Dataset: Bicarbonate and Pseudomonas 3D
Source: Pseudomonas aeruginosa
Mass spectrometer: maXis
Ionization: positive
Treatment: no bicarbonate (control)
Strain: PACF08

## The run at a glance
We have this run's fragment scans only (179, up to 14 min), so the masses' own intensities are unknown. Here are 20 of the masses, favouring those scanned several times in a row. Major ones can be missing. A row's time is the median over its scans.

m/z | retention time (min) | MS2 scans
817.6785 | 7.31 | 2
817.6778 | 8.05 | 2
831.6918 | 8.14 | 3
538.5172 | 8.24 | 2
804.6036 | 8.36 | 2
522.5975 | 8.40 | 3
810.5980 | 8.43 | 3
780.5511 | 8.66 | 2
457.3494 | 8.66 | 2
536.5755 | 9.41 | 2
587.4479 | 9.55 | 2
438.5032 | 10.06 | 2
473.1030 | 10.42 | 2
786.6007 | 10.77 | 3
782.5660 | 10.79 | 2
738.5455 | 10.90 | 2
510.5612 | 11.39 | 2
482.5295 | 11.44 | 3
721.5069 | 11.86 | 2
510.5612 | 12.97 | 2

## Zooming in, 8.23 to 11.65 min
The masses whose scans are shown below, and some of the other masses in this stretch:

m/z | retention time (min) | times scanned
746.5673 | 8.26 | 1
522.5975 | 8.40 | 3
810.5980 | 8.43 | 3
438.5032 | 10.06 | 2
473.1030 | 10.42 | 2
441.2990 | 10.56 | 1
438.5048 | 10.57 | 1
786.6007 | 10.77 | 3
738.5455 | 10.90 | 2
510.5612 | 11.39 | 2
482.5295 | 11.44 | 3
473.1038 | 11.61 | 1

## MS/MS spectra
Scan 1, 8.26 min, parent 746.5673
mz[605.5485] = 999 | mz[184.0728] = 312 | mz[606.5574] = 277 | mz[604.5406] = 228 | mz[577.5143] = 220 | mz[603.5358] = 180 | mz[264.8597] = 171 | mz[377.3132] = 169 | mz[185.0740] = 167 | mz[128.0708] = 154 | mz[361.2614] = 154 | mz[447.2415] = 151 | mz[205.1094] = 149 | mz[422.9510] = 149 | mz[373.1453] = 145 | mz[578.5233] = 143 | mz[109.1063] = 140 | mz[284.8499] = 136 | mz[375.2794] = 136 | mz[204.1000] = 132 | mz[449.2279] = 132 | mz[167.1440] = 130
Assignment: Tentative composition C41H81NO8P+. Class: Glycerophospholipids.
Peaks:
128.0708: C6H10NO2+
167.1440: C11H19O+
184.0728: C5H15NO4P+
204.1000: C12H14NO2+
205.1094: C12H15NO2+•
361.2614: C22H35NO3+•
449.2279: C21H38O8P+
578.5233: C33H73NO4P+ (C8H8O4 lost)
603.5358: C39H71O4+
604.5406: C35H75NO4P+ (C6H6O4 lost)
605.5485: C39H73O4+ (C2H8NO4P lost)
606.5574: C35H77NO4P+ (C6H4O4 lost)

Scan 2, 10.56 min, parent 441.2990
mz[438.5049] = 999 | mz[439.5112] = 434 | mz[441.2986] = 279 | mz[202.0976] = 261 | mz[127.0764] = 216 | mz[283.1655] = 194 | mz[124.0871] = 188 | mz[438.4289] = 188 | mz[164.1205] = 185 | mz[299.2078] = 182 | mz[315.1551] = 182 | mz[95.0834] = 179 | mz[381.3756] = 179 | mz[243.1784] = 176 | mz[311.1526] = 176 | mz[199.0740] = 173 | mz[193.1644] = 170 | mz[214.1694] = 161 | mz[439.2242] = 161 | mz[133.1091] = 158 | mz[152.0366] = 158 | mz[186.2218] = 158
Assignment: Tentative composition C26H42NaO4+. Another ion of the same compound would help confirm this. Much of the strong signal is not assigned to this ion.

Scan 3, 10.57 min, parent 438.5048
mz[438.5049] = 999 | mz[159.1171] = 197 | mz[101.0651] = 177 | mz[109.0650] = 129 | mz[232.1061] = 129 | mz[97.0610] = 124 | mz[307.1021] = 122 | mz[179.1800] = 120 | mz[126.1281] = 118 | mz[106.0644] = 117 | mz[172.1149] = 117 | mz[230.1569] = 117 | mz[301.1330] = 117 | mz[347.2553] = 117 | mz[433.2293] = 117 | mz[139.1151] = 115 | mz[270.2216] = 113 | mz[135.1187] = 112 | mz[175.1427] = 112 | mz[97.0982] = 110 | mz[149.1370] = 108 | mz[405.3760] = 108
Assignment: Tentative composition C30H64N+. This scan alone may not settle the call. Much of the strong signal is not assigned to this ion.

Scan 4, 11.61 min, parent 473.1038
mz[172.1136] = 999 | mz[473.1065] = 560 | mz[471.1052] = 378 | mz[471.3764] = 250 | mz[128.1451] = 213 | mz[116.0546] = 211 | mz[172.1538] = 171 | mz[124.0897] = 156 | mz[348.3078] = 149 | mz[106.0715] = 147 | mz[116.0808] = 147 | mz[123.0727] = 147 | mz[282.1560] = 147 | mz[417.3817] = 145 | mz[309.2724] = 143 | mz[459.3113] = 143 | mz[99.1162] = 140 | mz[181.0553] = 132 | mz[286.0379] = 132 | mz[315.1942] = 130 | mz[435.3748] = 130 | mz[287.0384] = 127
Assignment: Low-mass fragments fit 116.0808 C4H10N3O+, 99.1162 C7H15+. No confident formula. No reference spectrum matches.

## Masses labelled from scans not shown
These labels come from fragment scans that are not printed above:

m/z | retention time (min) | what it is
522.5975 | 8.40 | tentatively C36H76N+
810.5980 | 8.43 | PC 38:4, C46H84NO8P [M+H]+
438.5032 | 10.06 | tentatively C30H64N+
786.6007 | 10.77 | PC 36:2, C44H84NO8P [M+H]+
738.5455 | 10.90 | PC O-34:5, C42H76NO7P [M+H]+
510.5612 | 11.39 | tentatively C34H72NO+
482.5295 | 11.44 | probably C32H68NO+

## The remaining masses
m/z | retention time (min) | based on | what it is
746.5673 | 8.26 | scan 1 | tentatively C41H81NO8P+
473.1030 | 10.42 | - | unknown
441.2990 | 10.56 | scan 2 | tentatively C26H42NaO4+ (the spectrum may be mixed)
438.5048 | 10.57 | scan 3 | tentatively C30H64N+ (the spectrum may be mixed)
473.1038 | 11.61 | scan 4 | unknown